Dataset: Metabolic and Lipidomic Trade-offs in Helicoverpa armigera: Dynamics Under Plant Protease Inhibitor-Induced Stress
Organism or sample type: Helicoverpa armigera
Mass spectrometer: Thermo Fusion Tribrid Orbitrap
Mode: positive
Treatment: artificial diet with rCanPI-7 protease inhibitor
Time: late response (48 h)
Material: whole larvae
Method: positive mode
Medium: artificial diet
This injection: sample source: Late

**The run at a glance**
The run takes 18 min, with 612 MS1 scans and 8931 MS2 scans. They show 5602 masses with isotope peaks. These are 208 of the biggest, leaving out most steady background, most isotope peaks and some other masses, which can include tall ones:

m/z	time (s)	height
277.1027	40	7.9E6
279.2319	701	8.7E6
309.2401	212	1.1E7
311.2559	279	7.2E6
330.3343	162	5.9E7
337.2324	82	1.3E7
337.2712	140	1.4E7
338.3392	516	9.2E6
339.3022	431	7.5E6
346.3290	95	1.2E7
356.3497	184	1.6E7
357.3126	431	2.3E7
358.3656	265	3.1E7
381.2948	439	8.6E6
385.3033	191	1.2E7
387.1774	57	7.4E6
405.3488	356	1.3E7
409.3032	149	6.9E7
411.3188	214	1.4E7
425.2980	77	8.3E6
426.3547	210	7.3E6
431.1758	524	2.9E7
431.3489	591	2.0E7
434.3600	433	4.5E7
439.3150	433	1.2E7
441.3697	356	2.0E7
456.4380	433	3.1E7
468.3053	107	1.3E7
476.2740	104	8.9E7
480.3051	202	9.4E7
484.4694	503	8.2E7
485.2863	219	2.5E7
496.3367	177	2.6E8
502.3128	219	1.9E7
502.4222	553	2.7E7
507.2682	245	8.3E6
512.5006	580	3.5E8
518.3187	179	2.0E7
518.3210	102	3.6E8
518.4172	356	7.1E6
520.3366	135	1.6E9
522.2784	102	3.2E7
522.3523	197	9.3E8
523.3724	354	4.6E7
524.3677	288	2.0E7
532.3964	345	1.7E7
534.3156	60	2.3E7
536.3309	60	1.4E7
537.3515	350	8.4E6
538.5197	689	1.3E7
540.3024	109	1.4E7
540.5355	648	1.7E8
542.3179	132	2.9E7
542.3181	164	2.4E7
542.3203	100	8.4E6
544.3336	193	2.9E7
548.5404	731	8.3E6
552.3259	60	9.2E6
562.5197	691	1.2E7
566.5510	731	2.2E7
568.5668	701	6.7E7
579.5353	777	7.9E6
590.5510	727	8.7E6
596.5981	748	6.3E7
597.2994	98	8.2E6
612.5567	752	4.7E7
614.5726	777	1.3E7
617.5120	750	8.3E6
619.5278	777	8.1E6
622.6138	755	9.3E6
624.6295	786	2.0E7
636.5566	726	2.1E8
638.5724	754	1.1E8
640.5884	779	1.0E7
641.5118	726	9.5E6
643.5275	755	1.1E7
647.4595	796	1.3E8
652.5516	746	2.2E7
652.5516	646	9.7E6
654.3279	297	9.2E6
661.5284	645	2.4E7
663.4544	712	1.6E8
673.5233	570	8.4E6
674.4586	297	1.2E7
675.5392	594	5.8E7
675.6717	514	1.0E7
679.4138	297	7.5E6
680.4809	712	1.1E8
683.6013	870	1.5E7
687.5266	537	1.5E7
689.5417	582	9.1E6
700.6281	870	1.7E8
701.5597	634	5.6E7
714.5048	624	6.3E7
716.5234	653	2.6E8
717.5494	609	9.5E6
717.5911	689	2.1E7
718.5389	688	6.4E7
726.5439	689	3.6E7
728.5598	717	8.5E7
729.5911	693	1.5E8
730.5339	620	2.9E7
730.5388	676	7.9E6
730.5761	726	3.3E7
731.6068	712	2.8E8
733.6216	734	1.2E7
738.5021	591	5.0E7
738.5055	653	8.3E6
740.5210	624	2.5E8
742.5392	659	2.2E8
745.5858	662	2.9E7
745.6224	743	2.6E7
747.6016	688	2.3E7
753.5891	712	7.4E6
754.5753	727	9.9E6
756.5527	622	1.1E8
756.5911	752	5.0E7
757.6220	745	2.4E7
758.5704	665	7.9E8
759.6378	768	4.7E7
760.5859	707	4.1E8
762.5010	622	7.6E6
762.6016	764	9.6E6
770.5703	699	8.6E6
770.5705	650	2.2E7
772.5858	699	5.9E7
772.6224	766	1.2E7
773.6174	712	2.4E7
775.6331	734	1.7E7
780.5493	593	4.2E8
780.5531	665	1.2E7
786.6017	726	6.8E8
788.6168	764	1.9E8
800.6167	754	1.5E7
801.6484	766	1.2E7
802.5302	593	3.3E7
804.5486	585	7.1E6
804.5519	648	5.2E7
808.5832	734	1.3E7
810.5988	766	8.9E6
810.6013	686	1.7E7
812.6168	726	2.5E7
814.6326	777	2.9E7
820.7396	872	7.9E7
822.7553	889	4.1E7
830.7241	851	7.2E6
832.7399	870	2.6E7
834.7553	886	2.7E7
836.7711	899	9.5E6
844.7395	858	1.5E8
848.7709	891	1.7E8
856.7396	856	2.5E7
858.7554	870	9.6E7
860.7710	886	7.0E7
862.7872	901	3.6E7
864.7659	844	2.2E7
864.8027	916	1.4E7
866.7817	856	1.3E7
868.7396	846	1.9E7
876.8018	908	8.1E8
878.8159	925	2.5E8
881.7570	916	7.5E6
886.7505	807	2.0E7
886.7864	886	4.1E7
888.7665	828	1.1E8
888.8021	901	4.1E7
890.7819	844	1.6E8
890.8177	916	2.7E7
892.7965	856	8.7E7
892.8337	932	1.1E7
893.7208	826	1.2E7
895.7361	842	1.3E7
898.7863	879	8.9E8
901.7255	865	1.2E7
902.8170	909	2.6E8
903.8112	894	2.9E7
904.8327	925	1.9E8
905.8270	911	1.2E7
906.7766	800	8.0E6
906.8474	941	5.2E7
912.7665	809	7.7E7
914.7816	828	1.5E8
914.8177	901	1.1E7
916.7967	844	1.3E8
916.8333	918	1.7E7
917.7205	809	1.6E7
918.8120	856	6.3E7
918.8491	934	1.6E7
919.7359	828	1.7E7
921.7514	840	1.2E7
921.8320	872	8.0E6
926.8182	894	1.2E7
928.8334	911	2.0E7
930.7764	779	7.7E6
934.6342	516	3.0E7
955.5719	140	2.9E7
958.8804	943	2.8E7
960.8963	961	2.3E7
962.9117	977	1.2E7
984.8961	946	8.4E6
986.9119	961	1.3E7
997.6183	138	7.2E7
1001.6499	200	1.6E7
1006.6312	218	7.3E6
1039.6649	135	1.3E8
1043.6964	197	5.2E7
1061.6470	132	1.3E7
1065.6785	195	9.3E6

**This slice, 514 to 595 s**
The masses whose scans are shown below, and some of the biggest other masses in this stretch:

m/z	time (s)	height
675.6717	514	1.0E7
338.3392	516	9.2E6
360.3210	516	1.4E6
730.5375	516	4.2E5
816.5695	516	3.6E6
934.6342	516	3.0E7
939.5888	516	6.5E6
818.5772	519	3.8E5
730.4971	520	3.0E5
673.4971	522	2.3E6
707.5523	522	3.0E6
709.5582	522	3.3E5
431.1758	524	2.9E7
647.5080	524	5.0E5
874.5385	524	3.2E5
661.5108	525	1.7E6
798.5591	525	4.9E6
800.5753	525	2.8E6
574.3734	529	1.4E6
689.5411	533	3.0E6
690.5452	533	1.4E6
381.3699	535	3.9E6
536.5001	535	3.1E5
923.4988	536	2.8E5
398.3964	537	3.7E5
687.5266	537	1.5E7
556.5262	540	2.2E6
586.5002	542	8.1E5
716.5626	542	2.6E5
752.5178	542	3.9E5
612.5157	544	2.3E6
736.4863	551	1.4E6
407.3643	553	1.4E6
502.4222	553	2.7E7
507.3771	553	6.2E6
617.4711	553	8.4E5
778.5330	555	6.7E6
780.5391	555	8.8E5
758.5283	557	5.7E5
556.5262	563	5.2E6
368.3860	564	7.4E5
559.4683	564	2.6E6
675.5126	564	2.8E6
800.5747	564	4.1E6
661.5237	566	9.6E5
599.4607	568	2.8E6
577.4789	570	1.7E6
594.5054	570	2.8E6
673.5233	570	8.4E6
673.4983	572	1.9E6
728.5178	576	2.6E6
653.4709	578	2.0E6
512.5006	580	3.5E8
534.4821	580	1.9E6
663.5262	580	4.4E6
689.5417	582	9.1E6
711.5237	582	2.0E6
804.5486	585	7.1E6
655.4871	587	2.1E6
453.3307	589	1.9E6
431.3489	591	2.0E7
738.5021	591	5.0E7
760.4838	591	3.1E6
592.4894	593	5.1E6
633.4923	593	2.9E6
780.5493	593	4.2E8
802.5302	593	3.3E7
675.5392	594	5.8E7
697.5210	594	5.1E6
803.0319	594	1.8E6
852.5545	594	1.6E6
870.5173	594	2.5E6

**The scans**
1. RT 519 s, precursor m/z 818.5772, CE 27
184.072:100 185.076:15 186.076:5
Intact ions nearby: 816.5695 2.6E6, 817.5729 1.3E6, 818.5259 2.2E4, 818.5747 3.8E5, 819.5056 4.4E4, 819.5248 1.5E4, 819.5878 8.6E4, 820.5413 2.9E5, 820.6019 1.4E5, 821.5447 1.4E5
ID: Best ion formula, uncertain: C44H83NO10P+. The selected precursor is its M+2 isotope peak. Confidence 0.56.

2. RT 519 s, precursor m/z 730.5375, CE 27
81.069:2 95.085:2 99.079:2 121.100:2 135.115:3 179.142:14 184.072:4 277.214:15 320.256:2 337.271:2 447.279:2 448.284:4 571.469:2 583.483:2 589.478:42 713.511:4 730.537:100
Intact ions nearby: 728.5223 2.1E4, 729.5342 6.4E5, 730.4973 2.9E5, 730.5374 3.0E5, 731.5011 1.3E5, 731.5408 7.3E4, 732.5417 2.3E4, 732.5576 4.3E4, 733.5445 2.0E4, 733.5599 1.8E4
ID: Ion C41H74N2NaO7+, likely [M+Na]+ of C41H74N2O7; structure open. The selected precursor is its M+1 isotope peak. Confidence 0.79.

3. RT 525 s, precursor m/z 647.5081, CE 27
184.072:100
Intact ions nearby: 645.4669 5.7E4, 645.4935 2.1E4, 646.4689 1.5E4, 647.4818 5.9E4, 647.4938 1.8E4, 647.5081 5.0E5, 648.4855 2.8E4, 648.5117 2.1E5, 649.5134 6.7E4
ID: Ion C35H72N2O6P+, likely [M+H]+ of C35H71N2O6P; structure open. Confidence 1.00.
Peak formulas, by exact mass:
- 184.072 C5H15NO4P+

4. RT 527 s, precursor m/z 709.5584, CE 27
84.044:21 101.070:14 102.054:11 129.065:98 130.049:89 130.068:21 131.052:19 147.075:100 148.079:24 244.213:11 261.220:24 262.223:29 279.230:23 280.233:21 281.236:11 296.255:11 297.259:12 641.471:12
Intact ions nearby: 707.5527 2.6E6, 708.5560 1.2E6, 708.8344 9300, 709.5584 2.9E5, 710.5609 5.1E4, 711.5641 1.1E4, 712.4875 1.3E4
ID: Small ions: 102.054 C4H8NO2+, 101.070 C4H9N2O+. No formula scored well. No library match.

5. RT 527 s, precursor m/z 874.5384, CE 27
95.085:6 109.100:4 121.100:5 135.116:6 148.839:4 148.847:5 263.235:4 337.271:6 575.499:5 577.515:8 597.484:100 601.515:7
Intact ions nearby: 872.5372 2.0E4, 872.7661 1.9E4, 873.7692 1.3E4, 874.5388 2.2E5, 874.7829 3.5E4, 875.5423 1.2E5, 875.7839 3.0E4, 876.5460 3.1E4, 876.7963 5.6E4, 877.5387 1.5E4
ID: Tentatively the lipid PI 36:5 (C45H77O13P, [M+NH4]+). Confidence 0.59.
Peak formulas, by exact mass:
- 601.515 C39H69O4+
- 577.515 C37H69O4+
- 575.499 C37H67O4+
- 337.271 C21H37O3+
- 263.235 C18H31O+
- 135.116 C10H15+
- 121.100 C9H13+
- 109.100 C8H13+
- 95.085 C7H11+

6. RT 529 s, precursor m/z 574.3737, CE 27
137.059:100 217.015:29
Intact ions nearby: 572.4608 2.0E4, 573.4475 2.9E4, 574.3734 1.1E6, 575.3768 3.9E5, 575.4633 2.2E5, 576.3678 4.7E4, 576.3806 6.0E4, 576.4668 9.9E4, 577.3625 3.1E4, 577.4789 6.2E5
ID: Ion C30H56NO7S+, likely [M+NH4]+ of C30H52O7S; structure open. Confidence 0.97.
Peak formulas, by exact mass:
- 217.015 C8H9O5S+
- 137.059 C8H9O2+
Ranked candidates for C30H52O7S [M+NH4]+:
- CCCCCCCCCCCCCCCCCCCCCC(=O)OCCc1ccc(O)c(OS(=O)(=O)O)c1 (in silico), p=0.12
- CCCCCCCCCCCCCCCCCCCCCC(=O)OCCc1ccc(OS(=O)(=O)O)c(O)c1 (in silico), p=0.06
- something else, p=0.82

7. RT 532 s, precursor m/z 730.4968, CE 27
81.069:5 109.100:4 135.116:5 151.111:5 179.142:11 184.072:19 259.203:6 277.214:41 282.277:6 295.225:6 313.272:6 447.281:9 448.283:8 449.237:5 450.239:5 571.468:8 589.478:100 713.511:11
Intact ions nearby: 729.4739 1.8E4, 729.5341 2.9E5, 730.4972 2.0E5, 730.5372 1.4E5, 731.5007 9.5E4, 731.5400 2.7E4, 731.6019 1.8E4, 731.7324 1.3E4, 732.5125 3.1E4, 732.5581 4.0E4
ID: Ion formula C39H73NO9P+; adduct and structure open. Confidence 0.99. Class: Glycerophospholipids.
Peak formulas, by exact mass:
- 589.478 C37H65O5+
- 571.468 C37H63O4+
- 313.272 C19H37O3+
- 295.225 C18H31O3+
- 282.277 C18H36NO+
- 277.214 C18H29O2+
- 259.203 C18H27O+
- 184.072 C5H15NO4P+
- 179.142 C12H19O+
- 151.111 C10H15O+
- 135.116 C10H15+
- 109.100 C8H13+
- 81.069 C6H9+

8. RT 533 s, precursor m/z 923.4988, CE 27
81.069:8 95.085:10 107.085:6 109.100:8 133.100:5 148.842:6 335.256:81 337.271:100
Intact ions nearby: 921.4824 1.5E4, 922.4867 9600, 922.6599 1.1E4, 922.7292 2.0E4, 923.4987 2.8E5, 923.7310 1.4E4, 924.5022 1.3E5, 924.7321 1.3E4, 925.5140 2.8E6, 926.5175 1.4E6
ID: Ion C45H81O15P2+, likely [M+H]+ of C45H80O15P2; structure open. Confidence 0.81.
Peak formulas, by exact mass:
- 337.271 C21H37O3+
- 335.256 C21H35O3+
- 133.100 C10H13+
- 109.100 C8H13+
- 107.085 C8H11+
- 95.085 C7H11+
- 81.069 C6H9+

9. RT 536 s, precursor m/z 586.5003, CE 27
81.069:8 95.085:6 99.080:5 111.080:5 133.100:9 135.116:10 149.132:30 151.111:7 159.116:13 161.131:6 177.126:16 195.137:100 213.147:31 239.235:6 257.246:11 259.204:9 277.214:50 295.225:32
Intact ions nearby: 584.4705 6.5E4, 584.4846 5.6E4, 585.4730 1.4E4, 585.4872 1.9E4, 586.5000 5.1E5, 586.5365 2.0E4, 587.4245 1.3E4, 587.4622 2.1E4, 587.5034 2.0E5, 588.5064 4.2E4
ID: Ion C34H68NO6+, likely [M+NH4]+ of C34H64O6; structure open. Confidence 0.92.
Peak formulas, by exact mass:
- 295.225 C18H31O3+
- 277.214 C18H29O2+
- 259.204 C18H27O+
- 257.246 C16H33O2+
- 239.235 C16H31O+
- 213.147 C12H21O3+
- 195.137 C12H19O2+
- 177.126 C12H17O+
- 161.131 C12H17+
- 159.116 C12H15+
- 151.111 C10H15O+
- 149.132 C11H17+
- 135.116 C10H15+
- 133.100 C10H13+
- 111.080 C7H11O+
- 99.080 C6H11O+
- 95.085 C7H11+
- 81.069 C6H9+

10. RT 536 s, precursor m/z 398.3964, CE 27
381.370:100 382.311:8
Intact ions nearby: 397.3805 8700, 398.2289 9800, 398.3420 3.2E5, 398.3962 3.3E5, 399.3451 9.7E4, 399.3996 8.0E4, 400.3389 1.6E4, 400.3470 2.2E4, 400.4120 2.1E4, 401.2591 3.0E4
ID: Ion formula C25H52NO2+; adduct and structure open. Confidence 1.00.
Peak formulas, by exact mass:
- 381.370 C25H49O2+ loss of NH3
Ranked candidates for C25H48O2 [M+NH4]+:
- CCC(=O)CCCCCCCCCCCCCCCCCCCCC(C)=O (in silico), p=0.07
- 4,6-Pentacosanedione, CCCCCCCCCCCCCCCCCCCC(=O)CC(=O)CCC, p=0.06
- 6,8-Pentacosanedione, CCCCCCCCCCCCCCCCCC(=O)CC(=O)CCCCC, p=0.05
- something else, p=0.82

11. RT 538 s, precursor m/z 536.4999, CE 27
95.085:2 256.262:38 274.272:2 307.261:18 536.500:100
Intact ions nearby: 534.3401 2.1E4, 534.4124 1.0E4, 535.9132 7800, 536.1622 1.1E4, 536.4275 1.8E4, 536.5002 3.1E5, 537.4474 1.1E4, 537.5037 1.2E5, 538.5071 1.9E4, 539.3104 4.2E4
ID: Ion formula C34H66NO3+; adduct and structure open. Confidence 0.97.
Peak formulas, by exact mass:
- 536.500 C34H66NO3+ (precursor)
- 307.261 C20H35O2+
- 274.272 C16H36NO2+
- 256.262 C16H34NO+
- 95.085 C7H11+
Ranked candidates for C34H65NO3 [M+H]+:
- CCCCCC=CCC=CCCCCCCCC(=O)OCCN(CCO)CCCCCCCCCCCC (in silico), p=0.16
- something else, p=0.84

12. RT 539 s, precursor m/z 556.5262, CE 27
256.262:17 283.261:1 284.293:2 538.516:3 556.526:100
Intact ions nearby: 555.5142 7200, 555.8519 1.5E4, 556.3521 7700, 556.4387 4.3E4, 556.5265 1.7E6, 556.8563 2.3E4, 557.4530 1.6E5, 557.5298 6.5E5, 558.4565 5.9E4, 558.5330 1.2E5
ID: Ion formula C34H70NO4+; adduct and structure open. Confidence 0.97.
Peak formulas, by exact mass:
- 556.526 C34H70NO4+ (precursor)
- 538.516 C34H68NO3+ loss of H2O
- 284.293 C18H38NO+
- 283.261 C18H35O2+
- 256.262 C16H34NO+

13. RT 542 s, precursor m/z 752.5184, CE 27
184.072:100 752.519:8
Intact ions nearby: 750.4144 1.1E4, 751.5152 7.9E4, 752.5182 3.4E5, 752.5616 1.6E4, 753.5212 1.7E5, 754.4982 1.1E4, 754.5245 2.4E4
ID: Lipid PC 34:5 (C42H74NO8P, [M+H]+); chains and positions are not fixed. Confidence 0.99.
Peak formulas, by exact mass:
- 752.519 C42H75NO8P+ (precursor)
- 184.072 C5H15NO4P+

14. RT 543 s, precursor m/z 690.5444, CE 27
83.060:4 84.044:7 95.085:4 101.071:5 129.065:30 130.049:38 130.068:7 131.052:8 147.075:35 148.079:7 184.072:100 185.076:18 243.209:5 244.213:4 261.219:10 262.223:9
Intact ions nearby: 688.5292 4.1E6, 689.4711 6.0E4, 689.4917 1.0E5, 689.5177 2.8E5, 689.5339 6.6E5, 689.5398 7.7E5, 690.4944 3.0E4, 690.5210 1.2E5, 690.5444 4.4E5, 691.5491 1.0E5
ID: [M+H]+ of PC O-30:1, C38H76NO7P (rule-based lipid annotation). Only the total of carbons and double bonds is known.
Peak formulas, by exact mass:
- 261.219 C18H29O+
- 243.209 C18H27+
- 184.072 C5H15NO4P+
- 130.049 C5H8NO3+
- 95.085 C7H11+
- 84.044 C4H6NO+

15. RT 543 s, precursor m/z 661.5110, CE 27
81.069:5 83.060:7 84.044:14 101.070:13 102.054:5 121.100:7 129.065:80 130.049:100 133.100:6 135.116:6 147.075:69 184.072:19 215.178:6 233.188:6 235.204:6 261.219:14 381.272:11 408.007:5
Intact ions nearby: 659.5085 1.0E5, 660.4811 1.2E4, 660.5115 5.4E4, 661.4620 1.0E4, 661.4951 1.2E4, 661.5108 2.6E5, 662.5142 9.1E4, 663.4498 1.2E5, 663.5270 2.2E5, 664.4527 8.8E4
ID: Ion C39H69N2O6+, likely [M+H]+ of C39H68N2O6; structure open. Confidence 0.88.
Peak formulas, by exact mass:
- 381.272 C21H37N2O4+
- 261.219 C18H29O+
- 235.204 C16H27O+
- 233.188 C16H25O+
- 215.178 C16H23+
- 147.075 C5H11N2O3+
- 135.116 C10H15+
- 133.100 C10H13+
- 130.049 C5H8NO3+
- 129.065 C5H9N2O2+
- 121.100 C9H13+
- 102.054 C4H8NO2+
- 101.070 C4H9N2O+
- 84.044 C4H6NO+
- 83.060 C4H7N2+
- 81.069 C6H9+
Ranked candidates for C39H68N2O6 [M+H]+:
- CCCCCC=CCC=CCCCCCCCC(=O)OC(C=CCCCCCC)CCCCCCC(=O)NC(CCC(N)=O)C(=O)O (in silico), p=0.09
- CCCCCC=CCC=CC(CCCCCCC(=O)NC(CCC(N)=O)C(=O)O)OC(=O)CCCCCCCC=CCCCCCC (in silico), p=0.06
- something else, p=0.85

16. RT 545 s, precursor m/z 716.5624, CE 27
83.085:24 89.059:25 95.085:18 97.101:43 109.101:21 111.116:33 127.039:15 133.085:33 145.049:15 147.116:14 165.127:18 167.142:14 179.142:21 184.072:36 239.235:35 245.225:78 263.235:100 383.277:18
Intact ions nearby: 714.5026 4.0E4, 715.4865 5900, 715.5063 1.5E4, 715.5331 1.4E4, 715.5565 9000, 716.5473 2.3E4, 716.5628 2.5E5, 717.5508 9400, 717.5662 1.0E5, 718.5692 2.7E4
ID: Small ions: 147.116 C11H15+, 111.116 C8H15+, 109.101 C8H13+, 97.101 C7H13+, 95.085 C7H11+, 89.059 C4H9O2+, 83.085 C6H11+. Tentative formulas, best first: C40H78NO9+ 0.11. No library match.

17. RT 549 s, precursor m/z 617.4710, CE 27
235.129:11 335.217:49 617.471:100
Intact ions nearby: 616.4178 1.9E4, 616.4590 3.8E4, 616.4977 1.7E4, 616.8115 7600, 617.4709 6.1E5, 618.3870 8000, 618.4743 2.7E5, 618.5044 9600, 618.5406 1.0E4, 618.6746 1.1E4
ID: Ion C36H66NaO6+, likely [M+Na]+ of C36H66O6; structure open. Confidence 0.90.
Peak formulas, by exact mass:
- 617.471 C36H66NaO6+ (precursor)
- 235.129 C12H20NaO3+

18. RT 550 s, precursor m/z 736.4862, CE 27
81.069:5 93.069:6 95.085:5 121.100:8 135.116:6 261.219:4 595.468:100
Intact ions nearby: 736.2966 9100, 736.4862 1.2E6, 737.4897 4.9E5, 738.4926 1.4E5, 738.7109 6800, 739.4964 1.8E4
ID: Ion formula C41H71NO8P+; adduct and structure open. Confidence 1.00.
Peak formulas, by exact mass:
- 595.468 C39H63O4+
- 261.219 C18H29O+
- 135.116 C10H15+
- 121.100 C9H13+
- 95.085 C7H11+
- 93.069 C7H9+
- 81.069 C6H9+

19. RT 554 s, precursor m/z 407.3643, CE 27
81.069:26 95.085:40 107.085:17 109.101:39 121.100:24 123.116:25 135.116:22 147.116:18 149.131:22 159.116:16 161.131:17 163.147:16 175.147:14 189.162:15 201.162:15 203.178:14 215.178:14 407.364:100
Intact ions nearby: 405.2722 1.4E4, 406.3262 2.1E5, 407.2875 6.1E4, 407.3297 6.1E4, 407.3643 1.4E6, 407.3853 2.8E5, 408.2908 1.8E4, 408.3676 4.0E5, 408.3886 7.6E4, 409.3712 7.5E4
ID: Ion formula C30H47+; adduct and structure open. Confidence 0.97.
Peak formulas, by exact mass:
- 407.364 C30H47+ (precursor)
- 215.178 C16H23+
- 203.178 C15H23+
- 201.162 C15H21+
- 189.162 C14H21+
- 175.147 C13H19+
- 163.147 C12H19+
- 161.131 C12H17+
- 159.116 C12H15+
- 149.131 C11H17+
- 147.116 C11H15+
- 135.116 C10H15+
- 123.116 C9H15+
- 121.100 C9H13+
- 109.101 C8H13+
- 107.085 C8H11+
- 95.085 C7H11+
- 81.069 C6H9+

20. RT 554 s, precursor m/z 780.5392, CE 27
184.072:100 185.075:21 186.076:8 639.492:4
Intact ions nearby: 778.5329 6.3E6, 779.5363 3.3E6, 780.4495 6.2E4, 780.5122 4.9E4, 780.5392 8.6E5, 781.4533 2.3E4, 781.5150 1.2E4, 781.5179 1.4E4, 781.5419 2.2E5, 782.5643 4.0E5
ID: Tentatively the lipid PC 36:6 (C44H76NO8P, [M+H]+). The selected precursor is its M+2 isotope peak. Confidence 0.62.

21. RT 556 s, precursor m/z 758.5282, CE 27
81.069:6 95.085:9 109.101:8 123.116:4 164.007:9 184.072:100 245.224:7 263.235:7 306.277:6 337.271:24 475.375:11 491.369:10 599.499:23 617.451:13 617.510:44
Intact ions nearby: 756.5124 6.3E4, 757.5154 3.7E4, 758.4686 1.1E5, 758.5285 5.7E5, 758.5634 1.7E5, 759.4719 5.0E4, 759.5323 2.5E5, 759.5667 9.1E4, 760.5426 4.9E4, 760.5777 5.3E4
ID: Ion formula C41H77NO9P+; adduct and structure open. Confidence 0.92.
Peak formulas, by exact mass:
- 617.510 C39H69O5+
- 617.451 C34H66O7P+
- 599.499 C39H67O4+
- 491.369 C30H51O5+
- 475.375 C30H51O4+
- 337.271 C21H37O3+
- 306.277 C20H36NO+
- 263.235 C18H31O+
- 245.224 C18H29+
- 184.072 C5H15NO4P+
- 123.116 C9H15+
- 109.101 C8H13+
- 95.085 C7H11+
- 81.069 C6H9+

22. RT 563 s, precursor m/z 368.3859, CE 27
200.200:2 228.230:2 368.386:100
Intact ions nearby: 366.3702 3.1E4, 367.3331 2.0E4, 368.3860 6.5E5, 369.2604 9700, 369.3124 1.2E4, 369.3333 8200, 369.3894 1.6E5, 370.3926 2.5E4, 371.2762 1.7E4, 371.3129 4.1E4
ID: Ion C24H50NO+, likely [M+H]+ of C24H49NO; structure open. Confidence 0.93.
Peak formulas, by exact mass:
- 368.386 C24H50NO+ (precursor)
- 228.230 C14H30NO+
- 200.200 C12H26NO+

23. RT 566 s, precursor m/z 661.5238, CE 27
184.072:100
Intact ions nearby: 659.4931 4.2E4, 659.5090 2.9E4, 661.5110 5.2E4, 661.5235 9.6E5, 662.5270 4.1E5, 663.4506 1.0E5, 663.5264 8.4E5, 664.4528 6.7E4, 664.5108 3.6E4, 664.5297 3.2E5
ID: Ion C36H74N2O6P+, likely [M+H]+ of C36H73N2O6P; structure open. Confidence 0.99.
Peak formulas, by exact mass:
- 184.072 C5H15NO4P+

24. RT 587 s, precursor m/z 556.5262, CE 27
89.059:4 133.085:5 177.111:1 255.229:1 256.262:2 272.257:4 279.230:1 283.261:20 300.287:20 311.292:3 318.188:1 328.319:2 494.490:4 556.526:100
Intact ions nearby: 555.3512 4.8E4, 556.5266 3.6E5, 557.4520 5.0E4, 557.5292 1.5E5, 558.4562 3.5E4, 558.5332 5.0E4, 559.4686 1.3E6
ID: Best ion formula, uncertain: C34H70NO4+. Confidence 0.73.
Peak formulas, by exact mass:
- 556.526 C34H70NO4+ (precursor)
- 494.490 C32H64NO2+ loss of C2H6O2
- 328.319 C20H42NO2+
- 311.292 C20H39O2+
- 300.287 C18H38NO2+
- 283.261 C18H35O2+
- 279.230 C18H31O2+
- 272.257 C16H34NO2+
- 256.262 C16H34NO+
- 255.229 C16H31O2+

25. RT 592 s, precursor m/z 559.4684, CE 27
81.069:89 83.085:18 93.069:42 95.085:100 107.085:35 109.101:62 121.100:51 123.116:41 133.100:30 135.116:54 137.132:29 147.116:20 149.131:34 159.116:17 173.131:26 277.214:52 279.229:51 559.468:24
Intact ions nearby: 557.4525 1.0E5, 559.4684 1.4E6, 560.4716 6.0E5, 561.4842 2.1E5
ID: Best ion formula, uncertain: C36H63O4+. Confidence 0.82.
Peak formulas, by exact mass:
- 559.468 C36H63O4+ (precursor)
- 279.229 C18H31O2+
- 277.214 C18H29O2+
- 173.131 C13H17+
- 159.116 C12H15+
- 149.131 C11H17+
- 147.116 C11H15+
- 137.132 C10H17+
- 135.116 C10H15+
- 133.100 C10H13+
- 123.116 C9H15+
- 121.100 C9H13+
- 109.101 C8H13+
- 107.085 C8H11+
- 95.085 C7H11+
- 93.069 C7H9+
- 83.085 C6H11+
- 81.069 C6H9+

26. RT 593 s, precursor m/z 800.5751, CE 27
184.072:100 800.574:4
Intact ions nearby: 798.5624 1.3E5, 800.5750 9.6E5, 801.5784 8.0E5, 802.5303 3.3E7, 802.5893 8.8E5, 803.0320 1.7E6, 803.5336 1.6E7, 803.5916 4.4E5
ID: Best ion formula, uncertain: C44H83NO9P+. Confidence 0.88. Class: Glycerophospholipids.
Peak formulas, by exact mass:
- 800.574 C44H83NO9P+ (precursor)
- 184.072 C5H15NO4P+

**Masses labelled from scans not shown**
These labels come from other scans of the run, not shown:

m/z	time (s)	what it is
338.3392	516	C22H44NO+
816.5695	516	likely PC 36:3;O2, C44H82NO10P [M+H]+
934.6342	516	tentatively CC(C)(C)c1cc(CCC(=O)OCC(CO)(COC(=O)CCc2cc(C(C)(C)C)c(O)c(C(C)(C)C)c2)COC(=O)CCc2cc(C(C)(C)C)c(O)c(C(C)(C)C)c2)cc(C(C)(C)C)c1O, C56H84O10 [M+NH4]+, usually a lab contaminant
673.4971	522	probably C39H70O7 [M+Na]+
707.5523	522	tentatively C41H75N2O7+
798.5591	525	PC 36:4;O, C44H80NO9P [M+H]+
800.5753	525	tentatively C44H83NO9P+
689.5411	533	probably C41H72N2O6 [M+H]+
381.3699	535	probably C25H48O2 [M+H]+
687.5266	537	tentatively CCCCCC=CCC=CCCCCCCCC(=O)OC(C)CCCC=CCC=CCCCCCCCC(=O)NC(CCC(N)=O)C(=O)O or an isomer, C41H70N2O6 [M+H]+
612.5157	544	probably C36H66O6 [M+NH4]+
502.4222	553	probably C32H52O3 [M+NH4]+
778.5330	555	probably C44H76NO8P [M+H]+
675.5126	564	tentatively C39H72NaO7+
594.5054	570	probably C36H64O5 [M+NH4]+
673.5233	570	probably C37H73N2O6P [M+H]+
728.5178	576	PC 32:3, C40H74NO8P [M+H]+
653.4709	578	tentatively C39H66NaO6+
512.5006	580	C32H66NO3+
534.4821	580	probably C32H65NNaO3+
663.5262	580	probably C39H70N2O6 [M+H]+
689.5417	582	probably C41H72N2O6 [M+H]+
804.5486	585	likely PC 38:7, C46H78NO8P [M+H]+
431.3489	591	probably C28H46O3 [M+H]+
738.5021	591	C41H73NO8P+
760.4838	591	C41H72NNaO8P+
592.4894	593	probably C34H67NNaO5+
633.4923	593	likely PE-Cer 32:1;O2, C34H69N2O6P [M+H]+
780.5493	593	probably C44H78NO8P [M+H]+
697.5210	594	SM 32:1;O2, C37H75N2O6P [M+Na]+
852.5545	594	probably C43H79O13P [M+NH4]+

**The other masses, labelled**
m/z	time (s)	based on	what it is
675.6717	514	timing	probably [2M+H]+ of the molecule that gives 338.3392 (C22H43NO)
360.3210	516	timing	probably [M+Na]+ of the molecule that gives 338.3392 (C22H43NO)
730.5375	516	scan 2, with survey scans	probably an isotope peak of 729.5341
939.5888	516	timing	probably [M+Na]+ of the molecule that gives 934.6342 (C56H84O10), usually a lab contaminant
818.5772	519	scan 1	perhaps an isotope peak of C44H83NO10P+
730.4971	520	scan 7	C39H73NO9P+
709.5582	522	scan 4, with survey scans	probably an isotope peak of 707.5523
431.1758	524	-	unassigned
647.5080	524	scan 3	probably C35H71N2O6P [M+H]+
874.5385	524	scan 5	tentatively PI 36:5, C45H77O13P [M+NH4]+
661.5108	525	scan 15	probably C39H68N2O6 [M+H]+
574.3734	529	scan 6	probably C30H52O7S [M+NH4]+
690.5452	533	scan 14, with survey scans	probably an isotope peak of 689.5411, and not the ion that its scan alone suggests
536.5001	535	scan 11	C34H66NO3+
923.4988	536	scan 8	probably C45H80O15P2 [M+H]+
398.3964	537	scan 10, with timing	probably [M+NH4]+ of the molecule that gives 381.3699 (C25H48O2)
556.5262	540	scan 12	C34H70NO4+
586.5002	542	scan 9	probably C34H64O6 [M+NH4]+
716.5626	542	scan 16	unassigned
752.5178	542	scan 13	PC 34:5, C42H74NO8P [M+H]+
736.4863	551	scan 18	C41H71NO8P+
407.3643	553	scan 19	C30H47+
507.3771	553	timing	probably [M+Na]+ of the molecule that gives 502.4222 (C32H52O3)
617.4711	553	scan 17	probably C36H66O6 [M+Na]+
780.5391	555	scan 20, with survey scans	probably an isotope peak of 778.5330
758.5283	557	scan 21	C41H77NO9P+
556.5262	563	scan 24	tentatively C34H70NO4+
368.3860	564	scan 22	probably C24H49NO [M+H]+
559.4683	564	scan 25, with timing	probably [M+H-H2O]+ of the molecule that gives 594.5054 (C36H64O5)
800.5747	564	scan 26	tentatively C44H83NO9P+
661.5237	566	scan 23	probably C36H73N2O6P [M+H]+
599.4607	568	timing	probably [M+Na]+ of the molecule that gives 594.5054 (C36H64O5)
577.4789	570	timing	probably [M+H]+ of the molecule that gives 594.5054 (C36H64O5)
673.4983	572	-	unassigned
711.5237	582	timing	probably [M+Na]+ of the molecule that gives 689.5417 (C41H72N2O6)
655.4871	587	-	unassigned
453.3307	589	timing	probably [M+Na]+ of the molecule that gives 431.3489 (C28H46O3)
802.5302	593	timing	probably [M+Na]+ of the molecule that gives 780.5493 (C44H78NO8P)
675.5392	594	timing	probably [M+H]+ of the molecule that gives 697.5210 (SM 32:1;O2)
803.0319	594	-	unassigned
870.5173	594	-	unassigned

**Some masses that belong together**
- At 516 s, 2 masses probably come from one molecule, tentatively CC(C)(C)c1cc(CCC(=O)OCC(CO)(COC(=O)CCc2cc(C(C)(C)C)c(O)c(C(C)(C)C)c2)COC(=O)CCc2cc(C(C)(C)C)c(O)c(C(C)(C)C)c2)cc(C(C)(C)C)c1O (C56H84O10), usually a lab contaminant: 934.6342 [M+NH4]+ and 939.5888 [M+Na]+.
- At 516 s, 3 masses probably come from one molecule, C22H43NO: 338.3392 [M+H]+, 360.3210 [M+Na]+ and 675.6717 [2M+H]+.
- At 535 s, 2 masses probably come from one molecule, C25H48O2: 381.3699 [M+H]+ and 398.3964 [M+NH4]+.
- At 553 s, 2 masses probably come from one molecule, C32H52O3: 502.4222 [M+NH4]+ and 507.3771 [M+Na]+.
- At 570 s, 4 masses probably come from one molecule, C36H64O5: 594.5054 [M+NH4]+, 577.4789 [M+H]+, 599.4607 [M+Na]+ and 559.4683 [M+H-H2O]+.
- At 582 s, 2 masses probably come from one molecule, C41H72N2O6: 689.5417 [M+H]+ and 711.5237 [M+Na]+.
- At 591 s, 2 masses probably come from one molecule, C28H46O3: 431.3489 [M+H]+ and 453.3307 [M+Na]+.
- At 593 s, 2 masses probably come from one molecule, C44H78NO8P: 780.5493 [M+H]+ and 802.5302 [M+Na]+.
- At 594 s, 2 masses probably come from one molecule, SM 32:1;O2 (C37H75N2O6P): 697.5210 [M+Na]+ and 675.5392 [M+H]+.